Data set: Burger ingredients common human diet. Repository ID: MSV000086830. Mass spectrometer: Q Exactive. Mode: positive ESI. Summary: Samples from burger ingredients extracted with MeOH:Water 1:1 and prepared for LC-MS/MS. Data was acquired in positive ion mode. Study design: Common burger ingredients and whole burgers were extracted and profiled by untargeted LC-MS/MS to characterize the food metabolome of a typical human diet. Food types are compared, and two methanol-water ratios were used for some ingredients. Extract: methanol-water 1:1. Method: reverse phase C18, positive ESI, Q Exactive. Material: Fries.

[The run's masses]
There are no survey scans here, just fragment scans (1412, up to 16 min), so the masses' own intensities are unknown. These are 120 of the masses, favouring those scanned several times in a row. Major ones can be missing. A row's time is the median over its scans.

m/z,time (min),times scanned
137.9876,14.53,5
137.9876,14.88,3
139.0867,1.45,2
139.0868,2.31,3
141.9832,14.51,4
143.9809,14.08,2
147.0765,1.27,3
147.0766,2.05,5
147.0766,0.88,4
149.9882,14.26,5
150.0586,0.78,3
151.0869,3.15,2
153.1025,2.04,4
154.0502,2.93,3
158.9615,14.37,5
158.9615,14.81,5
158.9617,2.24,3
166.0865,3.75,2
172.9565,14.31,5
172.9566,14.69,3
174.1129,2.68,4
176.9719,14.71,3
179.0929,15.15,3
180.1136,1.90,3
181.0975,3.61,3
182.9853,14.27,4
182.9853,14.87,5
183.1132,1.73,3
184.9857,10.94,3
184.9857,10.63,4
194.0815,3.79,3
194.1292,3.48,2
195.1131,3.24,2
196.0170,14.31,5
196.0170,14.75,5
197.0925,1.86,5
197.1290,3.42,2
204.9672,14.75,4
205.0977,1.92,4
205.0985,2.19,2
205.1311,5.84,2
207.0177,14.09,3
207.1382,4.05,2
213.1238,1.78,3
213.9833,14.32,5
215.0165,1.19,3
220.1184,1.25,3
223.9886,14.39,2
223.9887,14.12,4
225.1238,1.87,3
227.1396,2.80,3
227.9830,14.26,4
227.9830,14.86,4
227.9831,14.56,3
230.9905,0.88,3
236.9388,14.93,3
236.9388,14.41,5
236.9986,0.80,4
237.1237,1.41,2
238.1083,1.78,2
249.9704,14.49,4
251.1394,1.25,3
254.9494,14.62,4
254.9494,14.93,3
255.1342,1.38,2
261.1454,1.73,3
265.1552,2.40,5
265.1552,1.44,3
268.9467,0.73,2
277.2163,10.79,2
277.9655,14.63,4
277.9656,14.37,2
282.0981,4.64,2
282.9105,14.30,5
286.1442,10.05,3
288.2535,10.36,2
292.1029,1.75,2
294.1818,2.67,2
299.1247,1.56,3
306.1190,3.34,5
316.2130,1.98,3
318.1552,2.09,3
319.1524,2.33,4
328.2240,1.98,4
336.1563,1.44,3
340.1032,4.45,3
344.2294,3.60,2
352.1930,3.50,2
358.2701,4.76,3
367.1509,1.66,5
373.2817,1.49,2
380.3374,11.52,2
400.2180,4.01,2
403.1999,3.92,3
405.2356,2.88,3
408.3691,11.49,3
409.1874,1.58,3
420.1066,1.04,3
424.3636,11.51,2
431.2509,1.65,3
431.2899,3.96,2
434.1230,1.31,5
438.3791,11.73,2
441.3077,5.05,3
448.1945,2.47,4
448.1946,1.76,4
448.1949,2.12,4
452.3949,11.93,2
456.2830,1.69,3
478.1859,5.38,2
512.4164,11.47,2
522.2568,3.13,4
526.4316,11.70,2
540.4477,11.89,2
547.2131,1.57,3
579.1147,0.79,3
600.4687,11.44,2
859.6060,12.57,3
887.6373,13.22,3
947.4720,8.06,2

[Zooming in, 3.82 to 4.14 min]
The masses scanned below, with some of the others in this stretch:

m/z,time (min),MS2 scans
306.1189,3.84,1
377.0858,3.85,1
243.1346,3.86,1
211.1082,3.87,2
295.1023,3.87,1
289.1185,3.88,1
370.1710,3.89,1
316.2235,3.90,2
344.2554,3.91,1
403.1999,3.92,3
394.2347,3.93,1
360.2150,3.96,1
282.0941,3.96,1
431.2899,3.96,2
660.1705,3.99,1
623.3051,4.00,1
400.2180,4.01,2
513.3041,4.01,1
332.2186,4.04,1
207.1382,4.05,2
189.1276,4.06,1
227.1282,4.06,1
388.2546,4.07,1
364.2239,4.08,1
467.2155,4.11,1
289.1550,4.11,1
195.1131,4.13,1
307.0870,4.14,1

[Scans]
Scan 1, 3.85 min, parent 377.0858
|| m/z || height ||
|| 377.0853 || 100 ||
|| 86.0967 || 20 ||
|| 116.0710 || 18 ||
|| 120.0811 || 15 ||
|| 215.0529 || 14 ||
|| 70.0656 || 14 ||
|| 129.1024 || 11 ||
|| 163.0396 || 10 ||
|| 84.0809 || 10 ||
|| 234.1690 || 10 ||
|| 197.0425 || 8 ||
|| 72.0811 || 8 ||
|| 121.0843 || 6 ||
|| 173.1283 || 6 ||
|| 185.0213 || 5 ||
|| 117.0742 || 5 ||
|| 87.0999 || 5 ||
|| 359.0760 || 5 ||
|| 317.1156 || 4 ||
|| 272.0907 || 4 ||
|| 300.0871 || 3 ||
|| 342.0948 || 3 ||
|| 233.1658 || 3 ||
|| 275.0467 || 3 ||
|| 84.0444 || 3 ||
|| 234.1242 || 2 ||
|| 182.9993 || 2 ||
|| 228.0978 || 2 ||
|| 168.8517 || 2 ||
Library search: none. No confident formula. Losses from the precursor: H2O to 359.0760. Low-mass fragments fit 129.1024 C6H13N2O+, 120.0811 C8H10N+, 116.0710 C5H10NO2+, 86.0967 C5H12N+, 84.0809 C5H10N+, 84.0444 C4H6NO+, 72.0811 C4H10N+, 70.0656 C4H8N+. Often a marker: 120.0811 (phenylalanine immonium), 86.0967 (leucine or isoleucine immonium), 84.0809 (lysine or pipecolate immonium); isomers are possible.

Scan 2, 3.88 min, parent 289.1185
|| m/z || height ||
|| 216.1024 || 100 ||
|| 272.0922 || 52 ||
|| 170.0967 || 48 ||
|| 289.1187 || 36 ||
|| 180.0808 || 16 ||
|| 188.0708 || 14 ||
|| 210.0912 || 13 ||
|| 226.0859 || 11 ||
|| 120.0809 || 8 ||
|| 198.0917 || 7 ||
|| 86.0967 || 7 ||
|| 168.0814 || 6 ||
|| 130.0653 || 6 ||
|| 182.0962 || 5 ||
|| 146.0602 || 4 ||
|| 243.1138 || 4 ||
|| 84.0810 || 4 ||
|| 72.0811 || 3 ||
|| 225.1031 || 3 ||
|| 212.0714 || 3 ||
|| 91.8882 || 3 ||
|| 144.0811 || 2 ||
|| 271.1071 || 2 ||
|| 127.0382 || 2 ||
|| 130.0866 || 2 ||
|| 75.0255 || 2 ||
[M+H]+ of C15H16N2O4; best candidate, uncertain: O=C(O)CCC1NC(C(=O)O)Cc2c1[nH]c1ccccc21. Class: Harmala alkaloids.
Assigned peaks:
- 86.0967 = C5H12N+
- 120.0809 = C8H10N+ (C7H7NO4 lost)
- 130.0653 = C9H8N+ (C6H9NO4 lost)
- 146.0602 = C9H8NO+ (C6H9NO3 lost)
- 168.0814 = C12H10N+ (C3H7NO4 lost)
- 170.0967 = C12H12N+ (C3H5NO4 lost)
- 180.0808 = C13H10N+ (C2H7NO4 lost)
- 182.0962 = C13H12N+ (C2H5NO4 lost)
- 188.0708 = C11H10NO2+ (C4H7NO2 lost)
- 198.0917 = C13H12NO+ (C2H5NO3 lost)
- 210.0912 = C14H12NO+ (CH5NO3 lost)
- 216.1024 = C13H14NO2+ (C2H3NO2 lost)
- 226.0859 = C14H12NO2+ (CH5NO2 lost)
- 272.0922 = C15H14NO4+ (NH3 lost)
- 289.1187 = precursor
Structure candidates for C15H16N2O4 [M+H]+, most likely first:
- O=C(O)CCC1NC(C(=O)O)Cc2c1[nH]c1ccccc21 0.59
- O=C(O)CCC1(C(=O)O)NCCc2c1[nH]c1ccccc21 0.04
- not listed 0.37

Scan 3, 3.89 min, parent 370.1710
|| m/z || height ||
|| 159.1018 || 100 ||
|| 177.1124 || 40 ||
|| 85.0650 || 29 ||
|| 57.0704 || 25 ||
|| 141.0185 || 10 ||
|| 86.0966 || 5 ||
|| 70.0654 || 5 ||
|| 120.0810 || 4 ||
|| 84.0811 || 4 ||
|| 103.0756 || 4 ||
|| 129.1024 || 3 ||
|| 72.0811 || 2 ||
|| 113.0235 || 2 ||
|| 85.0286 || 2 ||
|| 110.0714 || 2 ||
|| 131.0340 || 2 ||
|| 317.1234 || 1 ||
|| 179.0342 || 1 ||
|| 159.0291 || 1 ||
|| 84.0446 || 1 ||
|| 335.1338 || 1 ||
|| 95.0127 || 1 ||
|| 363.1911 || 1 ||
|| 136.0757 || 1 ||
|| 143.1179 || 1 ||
Likely formula C14H24O10 ([M+NH4]+, ion C14H28NO10+).
Assigned peaks:
- 57.0704 = C4H9+
- 85.0650 = C5H9O+
- 141.0185 = C6H5O4+
- 159.1018 = C8H15O3+
- 177.1124 = C8H17O4+ (C6H11NO6 lost)

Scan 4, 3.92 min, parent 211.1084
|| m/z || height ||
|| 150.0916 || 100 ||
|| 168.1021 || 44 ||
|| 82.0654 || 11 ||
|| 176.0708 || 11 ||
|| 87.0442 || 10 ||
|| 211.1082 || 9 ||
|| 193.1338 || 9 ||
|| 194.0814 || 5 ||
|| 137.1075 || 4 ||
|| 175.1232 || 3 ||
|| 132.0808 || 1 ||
Likely formula C10H14N2O3 ([M+H]+, ion C10H15N2O3+).
Assigned peaks:
- 82.0654 = C5H8N+ (C5H7NO3 lost)
- 87.0442 = C4H7O2+ (C6H8N2O lost)
- 137.1075 = C8H13N2+ (C2H2O3 lost)
- 150.0916 = C9H12NO+ (CH3NO2 lost)
- 168.1021 = C9H14NO2+ (HNCO lost)
- 176.0708 = C10H10NO2+ (H2O + NH3 lost)
- 194.0814 = C10H12NO3+ (NH3 lost)
- 211.1082 = precursor

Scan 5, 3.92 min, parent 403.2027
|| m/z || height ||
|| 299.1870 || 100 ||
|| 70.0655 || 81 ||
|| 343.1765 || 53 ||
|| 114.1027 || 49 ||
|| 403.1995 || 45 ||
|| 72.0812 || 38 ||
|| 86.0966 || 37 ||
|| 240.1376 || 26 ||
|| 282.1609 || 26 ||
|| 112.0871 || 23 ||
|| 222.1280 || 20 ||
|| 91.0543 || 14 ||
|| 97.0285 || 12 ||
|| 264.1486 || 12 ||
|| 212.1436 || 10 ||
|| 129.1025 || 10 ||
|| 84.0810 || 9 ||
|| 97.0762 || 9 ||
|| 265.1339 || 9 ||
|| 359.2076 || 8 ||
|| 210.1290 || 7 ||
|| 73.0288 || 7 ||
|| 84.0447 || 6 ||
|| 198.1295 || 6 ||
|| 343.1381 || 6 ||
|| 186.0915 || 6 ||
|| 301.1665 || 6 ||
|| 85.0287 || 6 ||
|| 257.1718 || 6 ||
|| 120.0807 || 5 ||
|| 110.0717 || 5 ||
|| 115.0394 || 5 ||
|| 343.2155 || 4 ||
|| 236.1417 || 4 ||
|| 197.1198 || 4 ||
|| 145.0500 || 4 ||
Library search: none. No confident formula. Low-mass fragments fit 129.1025 C6H13N2O+, 114.1027 C5H12N3+, 112.0871 C5H10N3+, 97.0762 C5H9N2+, 97.0285 C5H5O2+, 91.0543 C7H7+, 86.0966 C5H12N+, 85.0287 C4H5O2+, 84.0810 C5H10N+, 84.0447 C4H6NO+, 73.0288 C3H5O2+, 72.0812 C4H10N+, 70.0655 C4H8N+. Often a marker: 86.0966 (leucine or isoleucine immonium), 70.0655 (proline immonium); isomers are possible.

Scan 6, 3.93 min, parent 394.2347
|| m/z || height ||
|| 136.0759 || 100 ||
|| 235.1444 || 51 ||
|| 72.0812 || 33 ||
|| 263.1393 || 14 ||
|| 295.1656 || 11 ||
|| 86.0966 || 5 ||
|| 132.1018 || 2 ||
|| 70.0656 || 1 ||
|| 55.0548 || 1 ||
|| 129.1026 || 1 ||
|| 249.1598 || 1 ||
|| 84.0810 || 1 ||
[M+H]+ of C20H31N3O5; a weak lead is Tyr-Val-Leu, CC(C)CC(NC(=O)C(NC(=O)C(N)Cc1ccc(O)cc1)C(C)C)C(=O)O or something close to it.
Assigned peaks:
- 72.0812 = C4H10N+
- 86.0966 = C5H12N+
- 136.0759 = C8H10NO+
- 235.1444 = C13H19N2O2+ (C7H13NO3 lost)
- 263.1393 = C14H19N2O3+ (C6H13NO2 lost)
- 295.1656 = C15H23N2O4+ (C5H9NO lost)
Structure candidates for C20H31N3O5 [M+H]+, most likely first:
- Tyr-Val-Leu, CC(C)CC(NC(=O)C(NC(=O)C(N)Cc1ccc(O)cc1)C(C)C)C(=O)O 0.25
- Tyr-Val-Ile, CCC(C)C(NC(=O)C(NC(=O)C(N)Cc1ccc(O)cc1)C(C)C)C(=O)O 0.07
- not listed 0.68

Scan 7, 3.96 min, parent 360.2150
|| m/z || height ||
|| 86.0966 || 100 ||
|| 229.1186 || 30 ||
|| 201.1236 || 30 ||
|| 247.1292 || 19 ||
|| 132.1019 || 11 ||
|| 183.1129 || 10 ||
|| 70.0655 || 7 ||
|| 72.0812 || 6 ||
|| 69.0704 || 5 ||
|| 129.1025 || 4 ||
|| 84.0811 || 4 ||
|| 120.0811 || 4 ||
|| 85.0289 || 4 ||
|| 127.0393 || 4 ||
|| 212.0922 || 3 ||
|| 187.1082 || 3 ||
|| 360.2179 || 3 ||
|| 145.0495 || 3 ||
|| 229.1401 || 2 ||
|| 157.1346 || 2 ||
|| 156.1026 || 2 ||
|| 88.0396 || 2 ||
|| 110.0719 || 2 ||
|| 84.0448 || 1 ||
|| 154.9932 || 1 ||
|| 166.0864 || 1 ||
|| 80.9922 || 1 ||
Likely formula C16H29N3O6 ([M+H]+, ion C16H30N3O6+).
Assigned peaks:
- 69.0704 = C5H9+
- 70.0655 = C4H8N+
- 72.0812 = C4H10N+
- 84.0811 = C5H10N+
- 86.0966 = C5H12N+
- 120.0811 = C8H10N+
- 129.1025 = C6H13N2O+
- 132.1019 = C6H14NO2+
- 183.1129 = C9H15N2O2+ (C7H15NO4 lost)
- 201.1236 = C9H17N2O3+ (C7H13NO3 lost)
- 229.1186 = C10H17N2O4+ (C6H13NO2 lost)
- 247.1292 = C10H19N2O5+ (C6H11NO lost)
Structure candidates for C16H29N3O6 [M+H]+, most likely first:
- Ile-Asp-Ile, CCC(C)C(N)C(=O)NC(CC(=O)O)C(=O)NC(C(=O)O)C(C)CC 0.13
- Leu-Asp-Ile, CCC(C)C(NC(=O)C(CC(=O)O)NC(=O)C(N)CC(C)C)C(=O)O 0.08
- Ile-Asp-Leu, CCC(C)C(N)C(=O)NC(CC(=O)O)C(=O)NC(CC(C)C)C(=O)O 0.06
- Leu-Asp-Leu, CC(C)CC(N)C(=O)NC(CC(=O)O)C(=O)NC(CC(C)C)C(=O)O 0.06
- not listed 0.67

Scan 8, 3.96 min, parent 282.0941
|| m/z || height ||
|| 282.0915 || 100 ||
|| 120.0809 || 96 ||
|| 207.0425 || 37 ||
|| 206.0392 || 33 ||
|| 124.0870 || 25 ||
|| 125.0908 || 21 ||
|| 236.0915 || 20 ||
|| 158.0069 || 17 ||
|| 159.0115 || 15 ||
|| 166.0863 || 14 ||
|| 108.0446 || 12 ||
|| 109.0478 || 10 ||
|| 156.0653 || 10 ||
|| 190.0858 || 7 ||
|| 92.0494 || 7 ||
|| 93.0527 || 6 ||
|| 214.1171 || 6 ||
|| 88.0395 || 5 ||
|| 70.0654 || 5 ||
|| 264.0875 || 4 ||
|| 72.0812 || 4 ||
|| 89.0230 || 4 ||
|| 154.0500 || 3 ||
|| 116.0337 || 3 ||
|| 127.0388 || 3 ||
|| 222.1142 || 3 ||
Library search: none. No confident formula. Low-mass fragments fit 120.0809 C8H10N+, 108.0446 C6H6NO+, 92.0494 C6H6N+, 88.0395 C3H6NO2+. Often a marker: 120.0809 (phenylalanine immonium); isomers are possible.

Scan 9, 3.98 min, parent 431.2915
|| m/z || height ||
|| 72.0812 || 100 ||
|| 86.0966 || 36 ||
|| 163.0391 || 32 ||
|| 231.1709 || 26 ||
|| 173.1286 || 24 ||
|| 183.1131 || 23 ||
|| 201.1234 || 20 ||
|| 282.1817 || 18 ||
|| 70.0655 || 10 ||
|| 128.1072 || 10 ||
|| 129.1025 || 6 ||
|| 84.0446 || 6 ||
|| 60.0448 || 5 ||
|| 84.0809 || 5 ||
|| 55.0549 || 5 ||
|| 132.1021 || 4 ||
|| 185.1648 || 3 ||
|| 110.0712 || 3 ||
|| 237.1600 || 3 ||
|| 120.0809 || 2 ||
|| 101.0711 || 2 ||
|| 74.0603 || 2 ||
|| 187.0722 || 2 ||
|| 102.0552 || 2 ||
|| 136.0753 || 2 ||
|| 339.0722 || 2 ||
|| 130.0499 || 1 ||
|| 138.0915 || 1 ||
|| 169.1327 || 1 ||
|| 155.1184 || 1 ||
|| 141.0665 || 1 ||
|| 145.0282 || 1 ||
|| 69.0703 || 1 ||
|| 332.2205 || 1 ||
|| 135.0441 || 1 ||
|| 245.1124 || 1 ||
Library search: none. Formula candidates: C25H39N2O4+ 0.48. Low-mass fragments fit 173.1286 C8H17N2O2+, 129.1025 C6H13N2O+, 128.1072 C7H14NO+, 86.0966 C5H12N+, 84.0446 C4H6NO+, 72.0812 C4H10N+, 70.0655 C4H8N+, 60.0448 C2H6NO+. Often a marker: 86.0966 (leucine or isoleucine immonium); isomers are possible.

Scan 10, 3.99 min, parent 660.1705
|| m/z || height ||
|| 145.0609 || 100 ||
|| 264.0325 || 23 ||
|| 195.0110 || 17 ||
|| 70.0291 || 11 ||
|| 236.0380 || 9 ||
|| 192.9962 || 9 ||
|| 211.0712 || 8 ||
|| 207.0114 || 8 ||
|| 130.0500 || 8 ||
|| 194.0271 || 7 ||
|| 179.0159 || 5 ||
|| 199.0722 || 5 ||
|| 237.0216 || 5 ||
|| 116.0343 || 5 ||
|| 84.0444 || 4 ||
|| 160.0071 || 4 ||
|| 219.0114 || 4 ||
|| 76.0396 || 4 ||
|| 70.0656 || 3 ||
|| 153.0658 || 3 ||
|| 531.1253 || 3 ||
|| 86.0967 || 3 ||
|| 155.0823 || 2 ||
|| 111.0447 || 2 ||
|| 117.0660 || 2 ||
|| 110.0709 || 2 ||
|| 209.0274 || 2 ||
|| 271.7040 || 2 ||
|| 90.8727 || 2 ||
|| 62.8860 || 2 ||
Composition C26H34N3O15S+; not identified further. Class: Carboxylic acids and derivatives.
Assigned peaks:
- 70.0291 = C3H4NO+
- 84.0444 = C4H6NO+
- 116.0343 = C4H6NO3+
- 130.0500 = C5H8NO3+
- 145.0609 = C5H9N2O3+
- 179.0159 = C9H7O2S+
- 192.9962 = C9H5O3S+
- 194.0271 = C9H8NO2S+
- 195.0110 = C9H7O3S+
- 199.0722 = C8H11N2O4+
- 207.0114 = C10H7O3S+
- 211.0712 = C9H11N2O4+
- 236.0380 = C11H10NO3S+
- 237.0216 = C11H9O4S+

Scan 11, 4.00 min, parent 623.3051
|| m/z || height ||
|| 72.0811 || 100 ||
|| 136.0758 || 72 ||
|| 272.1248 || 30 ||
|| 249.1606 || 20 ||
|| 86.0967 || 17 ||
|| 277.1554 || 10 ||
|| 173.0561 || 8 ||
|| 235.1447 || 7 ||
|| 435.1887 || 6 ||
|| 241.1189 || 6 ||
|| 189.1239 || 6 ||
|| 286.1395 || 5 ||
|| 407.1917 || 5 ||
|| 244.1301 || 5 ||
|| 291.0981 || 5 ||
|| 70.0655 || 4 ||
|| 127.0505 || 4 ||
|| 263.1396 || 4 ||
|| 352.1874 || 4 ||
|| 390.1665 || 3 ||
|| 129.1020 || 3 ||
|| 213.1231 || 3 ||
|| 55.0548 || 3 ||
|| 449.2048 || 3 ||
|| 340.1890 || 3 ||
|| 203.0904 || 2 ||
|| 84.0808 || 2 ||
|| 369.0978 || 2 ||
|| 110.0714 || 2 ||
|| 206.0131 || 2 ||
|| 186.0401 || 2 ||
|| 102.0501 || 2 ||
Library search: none. No confident formula. Low-mass fragments fit 173.0561 C6H9N2O4+, 136.0758 C8H10NO+, 86.0967 C5H12N+, 72.0811 C4H10N+. Often a marker: 136.0758 (tyrosine immonium), 86.0967 (leucine or isoleucine immonium); isomers are possible.

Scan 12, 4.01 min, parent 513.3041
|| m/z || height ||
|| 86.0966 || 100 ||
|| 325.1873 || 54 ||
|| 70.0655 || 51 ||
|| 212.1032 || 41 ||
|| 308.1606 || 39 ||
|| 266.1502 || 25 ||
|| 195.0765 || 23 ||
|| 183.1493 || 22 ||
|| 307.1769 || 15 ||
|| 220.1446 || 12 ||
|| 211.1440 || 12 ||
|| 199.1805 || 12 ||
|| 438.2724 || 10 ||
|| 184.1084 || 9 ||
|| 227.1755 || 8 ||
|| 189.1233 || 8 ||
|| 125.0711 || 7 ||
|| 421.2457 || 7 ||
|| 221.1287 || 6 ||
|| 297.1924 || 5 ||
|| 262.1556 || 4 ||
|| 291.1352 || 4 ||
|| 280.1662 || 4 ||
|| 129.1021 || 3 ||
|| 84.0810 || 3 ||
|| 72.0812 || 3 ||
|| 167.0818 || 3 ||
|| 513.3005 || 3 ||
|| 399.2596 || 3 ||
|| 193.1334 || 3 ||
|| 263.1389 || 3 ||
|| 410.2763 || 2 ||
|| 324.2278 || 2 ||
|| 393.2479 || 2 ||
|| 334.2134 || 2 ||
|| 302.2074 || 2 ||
Likely formula C23H40N6O7 ([M+H]+, ion C23H41N6O7+).
Assigned peaks:
- 70.0655 = C4H8N+
- 86.0966 = C5H12N+
- 125.0711 = C6H9N2O+
- 183.1493 = C10H19N2O+
- 184.1084 = C8H14N3O2+
- 189.1233 = C8H17N2O3+
- 195.0765 = C9H11N2O3+
- 199.1805 = C11H23N2O+
- 211.1440 = C11H19N2O2+
- 212.1032 = C9H14N3O3+
- 220.1446 = C12H18N3O+
- 221.1287 = C12H17N2O2+
- 227.1755 = C12H23N2O2+
- 262.1556 = C14H20N3O2+
- 266.1502 = C13H20N3O3+
- 291.1352 = C15H19N2O4+
- 307.1769 = C15H23N4O3+
- 308.1606 = C15H22N3O4+
- 325.1873 = C15H25N4O4+ (C8H16N2O3 lost)
- 421.2457 = C21H33N4O5+ (C2H8N2O2 lost)
- 438.2724 = C21H36N5O5+ (C2H5NO2 lost)
- 513.3005 = precursor

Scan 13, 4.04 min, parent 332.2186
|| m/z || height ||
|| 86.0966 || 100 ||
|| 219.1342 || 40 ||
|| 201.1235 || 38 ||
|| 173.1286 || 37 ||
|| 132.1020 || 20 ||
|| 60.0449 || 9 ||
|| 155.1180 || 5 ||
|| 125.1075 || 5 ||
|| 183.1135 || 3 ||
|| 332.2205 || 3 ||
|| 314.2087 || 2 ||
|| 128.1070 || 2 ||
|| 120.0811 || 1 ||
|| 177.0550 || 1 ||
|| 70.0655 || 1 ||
Likely formula C15H29N3O5 ([M+H]+, ion C15H30N3O5+).
Assigned peaks:
- 60.0449 = C2H6NO+
- 86.0966 = C5H12N+
- 125.1075 = C7H13N2+
- 132.1020 = C6H14NO2+
- 155.1180 = C8H15N2O+ (C7H15NO4 lost)
- 173.1286 = C8H17N2O2+ (C7H13NO3 lost)
- 201.1235 = C9H17N2O3+ (C6H13NO2 lost)
- 219.1342 = C9H19N2O4+ (C6H11NO lost)
- 332.2205 = precursor
Structure candidates for C15H29N3O5 [M+H]+, most likely first:
- Ile-Ser-Ile, CCC(C)C(N)C(=O)NC(CO)C(=O)NC(C(=O)O)C(C)CC 0.11
- Leu-Ser-Leu, CC(C)CC(N)C(=O)NC(CO)C(=O)NC(CC(C)C)C(=O)O 0.06
- Ile-Ser-Leu, CCC(C)C(N)C(=O)NC(CO)C(=O)NC(CC(C)C)C(=O)O 0.04
- Leu-Ser-Ile, CCC(C)C(NC(=O)C(CO)NC(=O)C(N)CC(C)C)C(=O)O 0.04
- not listed 0.75

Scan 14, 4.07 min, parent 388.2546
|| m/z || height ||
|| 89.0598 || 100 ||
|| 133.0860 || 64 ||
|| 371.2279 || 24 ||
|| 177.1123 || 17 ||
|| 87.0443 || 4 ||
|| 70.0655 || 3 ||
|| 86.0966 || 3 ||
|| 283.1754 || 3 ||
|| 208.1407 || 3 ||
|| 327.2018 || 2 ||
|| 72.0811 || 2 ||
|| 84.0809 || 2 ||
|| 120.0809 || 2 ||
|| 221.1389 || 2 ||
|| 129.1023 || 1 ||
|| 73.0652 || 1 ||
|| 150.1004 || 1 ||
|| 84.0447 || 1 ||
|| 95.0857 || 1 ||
[M+NH4]+ of C16H34O9, probably Octaethylene glycol, OCCOCCOCCOCCOCCOCCOCCOCCO. Class: Organooxygen compounds.
Assigned peaks:
- 89.0598 = C4H9O2+ (piece *CCOCCO)
- 133.0860 = C6H13O3+ (piece *CCOCCOCCO)
- 177.1123 = C8H17O4+ (piece *CCOCCOCCOCCO)
- 371.2279 = C16H35O9+ (NH3 lost)
Structure candidates for C16H34O9 [M+NH4]+, most likely first:
- Octaethylene glycol, OCCOCCOCCOCCOCCOCCOCCOCCO 0.90
- not listed 0.10

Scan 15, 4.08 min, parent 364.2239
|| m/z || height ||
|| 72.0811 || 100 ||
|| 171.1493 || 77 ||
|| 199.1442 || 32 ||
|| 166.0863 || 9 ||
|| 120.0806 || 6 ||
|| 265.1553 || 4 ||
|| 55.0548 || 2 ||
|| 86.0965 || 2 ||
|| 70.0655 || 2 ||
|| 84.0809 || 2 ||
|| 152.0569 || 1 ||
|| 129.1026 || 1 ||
[M+H]+ of C19H29N3O4; probably Val-Val-Phe, CC(C)C(N)C(=O)NC(C(=O)NC(Cc1ccccc1)C(=O)O)C(C)C or a near isomer. Class: Polypeptides.
Assigned peaks:
- 72.0811 = C4H10N+
- 120.0806 = C8H10N+
- 166.0863 = C9H12NO2+ (C10H18N2O2 lost)
- 171.1493 = C9H19N2O+ (C10H11NO3 lost)
- 199.1442 = C10H19N2O2+ (C9H11NO2 lost)

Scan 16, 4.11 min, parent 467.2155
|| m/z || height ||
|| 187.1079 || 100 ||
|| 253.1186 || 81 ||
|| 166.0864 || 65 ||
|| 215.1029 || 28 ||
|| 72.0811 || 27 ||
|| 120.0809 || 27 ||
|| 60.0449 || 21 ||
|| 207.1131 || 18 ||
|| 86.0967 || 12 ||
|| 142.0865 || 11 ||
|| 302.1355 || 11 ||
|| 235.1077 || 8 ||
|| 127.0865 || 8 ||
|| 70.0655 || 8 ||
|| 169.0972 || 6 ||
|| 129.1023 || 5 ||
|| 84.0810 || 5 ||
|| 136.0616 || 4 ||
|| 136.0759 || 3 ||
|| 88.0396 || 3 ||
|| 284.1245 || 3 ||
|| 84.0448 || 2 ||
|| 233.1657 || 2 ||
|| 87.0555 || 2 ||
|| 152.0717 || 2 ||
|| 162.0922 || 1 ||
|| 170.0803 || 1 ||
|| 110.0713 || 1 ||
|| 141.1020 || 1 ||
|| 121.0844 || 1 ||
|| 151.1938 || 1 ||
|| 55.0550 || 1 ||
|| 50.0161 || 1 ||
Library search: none. Formula candidates: C22H27N8O4+ 0.10. Low-mass fragments fit 169.0972 C8H13N2O2+, 142.0865 C7H12NO2+, 129.1023 C6H13N2O+, 127.0865 C6H11N2O+, 120.0809 C8H10N+, 86.0967 C5H12N+, 72.0811 C4H10N+, 70.0655 C4H8N+, 60.0449 C2H6NO+. Often a marker: 120.0809 (phenylalanine immonium); isomers are possible.

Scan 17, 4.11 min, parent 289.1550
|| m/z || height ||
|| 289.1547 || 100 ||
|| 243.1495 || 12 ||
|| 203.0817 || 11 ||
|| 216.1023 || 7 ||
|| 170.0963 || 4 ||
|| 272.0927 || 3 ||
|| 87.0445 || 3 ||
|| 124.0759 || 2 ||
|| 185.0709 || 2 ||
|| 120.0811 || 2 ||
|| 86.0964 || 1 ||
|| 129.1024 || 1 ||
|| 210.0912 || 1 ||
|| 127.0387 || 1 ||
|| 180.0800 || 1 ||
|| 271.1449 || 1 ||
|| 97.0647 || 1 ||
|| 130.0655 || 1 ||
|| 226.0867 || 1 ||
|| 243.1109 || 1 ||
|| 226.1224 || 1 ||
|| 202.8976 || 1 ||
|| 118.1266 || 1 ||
Composition C16H21N2O3+; not identified further.
Assigned peaks:
- 86.0964 = C5H12N+
- 87.0445 = C4H7O2+
- 97.0647 = C6H9O+ (C10H12N2O2 lost)
- 120.0811 = C8H10N+ (C8H11NO3 lost)
- 124.0759 = C7H10NO+ (C9H11NO2 lost)
- 127.0387 = C6H7O3+ (C10H14N2 lost)
- 129.1024 = C6H13N2O+ (C10H8O2 lost)
- 130.0655 = C9H8N+ (C7H13NO3 lost)
- 170.0963 = C12H12N+ (C4H9NO3 lost)
- 185.0709 = C11H9N2O+ (C5H12O2 lost)
- 203.0817 = C11H11N2O2+ (C5H10O lost)
- 210.0912 = C14H12NO+
- 216.1023 = C13H14NO2+ (C3H7NO lost)
- 226.0867 = C14H12NO2+
- 226.1224 = C15H16NO+ (CH5NO2 lost)
- 243.1495 = C15H19N2O+ (CH2O2 lost)
- 271.1449 = C16H19N2O2+ (H2O lost)
- 289.1547 = precursor

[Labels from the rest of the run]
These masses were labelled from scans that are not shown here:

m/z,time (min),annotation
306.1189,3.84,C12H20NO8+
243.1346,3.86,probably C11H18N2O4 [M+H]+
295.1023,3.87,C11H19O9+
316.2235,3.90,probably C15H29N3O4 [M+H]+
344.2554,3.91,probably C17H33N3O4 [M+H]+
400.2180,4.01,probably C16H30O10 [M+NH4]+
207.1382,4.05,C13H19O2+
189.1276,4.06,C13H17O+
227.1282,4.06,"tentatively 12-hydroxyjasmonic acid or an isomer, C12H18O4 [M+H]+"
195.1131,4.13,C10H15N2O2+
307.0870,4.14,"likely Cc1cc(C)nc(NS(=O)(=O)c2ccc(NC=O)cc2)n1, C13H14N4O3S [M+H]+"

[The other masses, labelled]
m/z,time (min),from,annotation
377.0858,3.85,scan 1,unlabelled
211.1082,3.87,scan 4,probably C10H14N2O3 [M+H]+
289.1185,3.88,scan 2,"tentatively O=C(O)CCC1NC(C(=O)O)Cc2c1[nH]c1ccccc21, C15H16N2O4 [M+H]+"
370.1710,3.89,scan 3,probably C14H24O10 [M+NH4]+
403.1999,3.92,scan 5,unlabelled
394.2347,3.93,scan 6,"tentatively Tyr-Val-Leu or an isomer, C20H31N3O5 [M+H]+"
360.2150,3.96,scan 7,probably C16H29N3O6 [M+H]+
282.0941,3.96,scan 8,unlabelled
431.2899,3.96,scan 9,unlabelled
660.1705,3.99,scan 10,C26H34N3O15S+
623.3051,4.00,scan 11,unlabelled
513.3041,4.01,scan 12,probably C23H40N6O7 [M+H]+
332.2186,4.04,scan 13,probably C15H29N3O5 [M+H]+
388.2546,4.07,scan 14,"likely Octaethylene glycol, C16H34O9 [M+NH4]+, usually a lab contaminant"
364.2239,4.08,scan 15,"likely Val-Val-Phe or an isomer, C19H29N3O4 [M+H]+"
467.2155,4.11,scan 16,unlabelled
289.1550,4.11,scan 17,C16H21N2O3+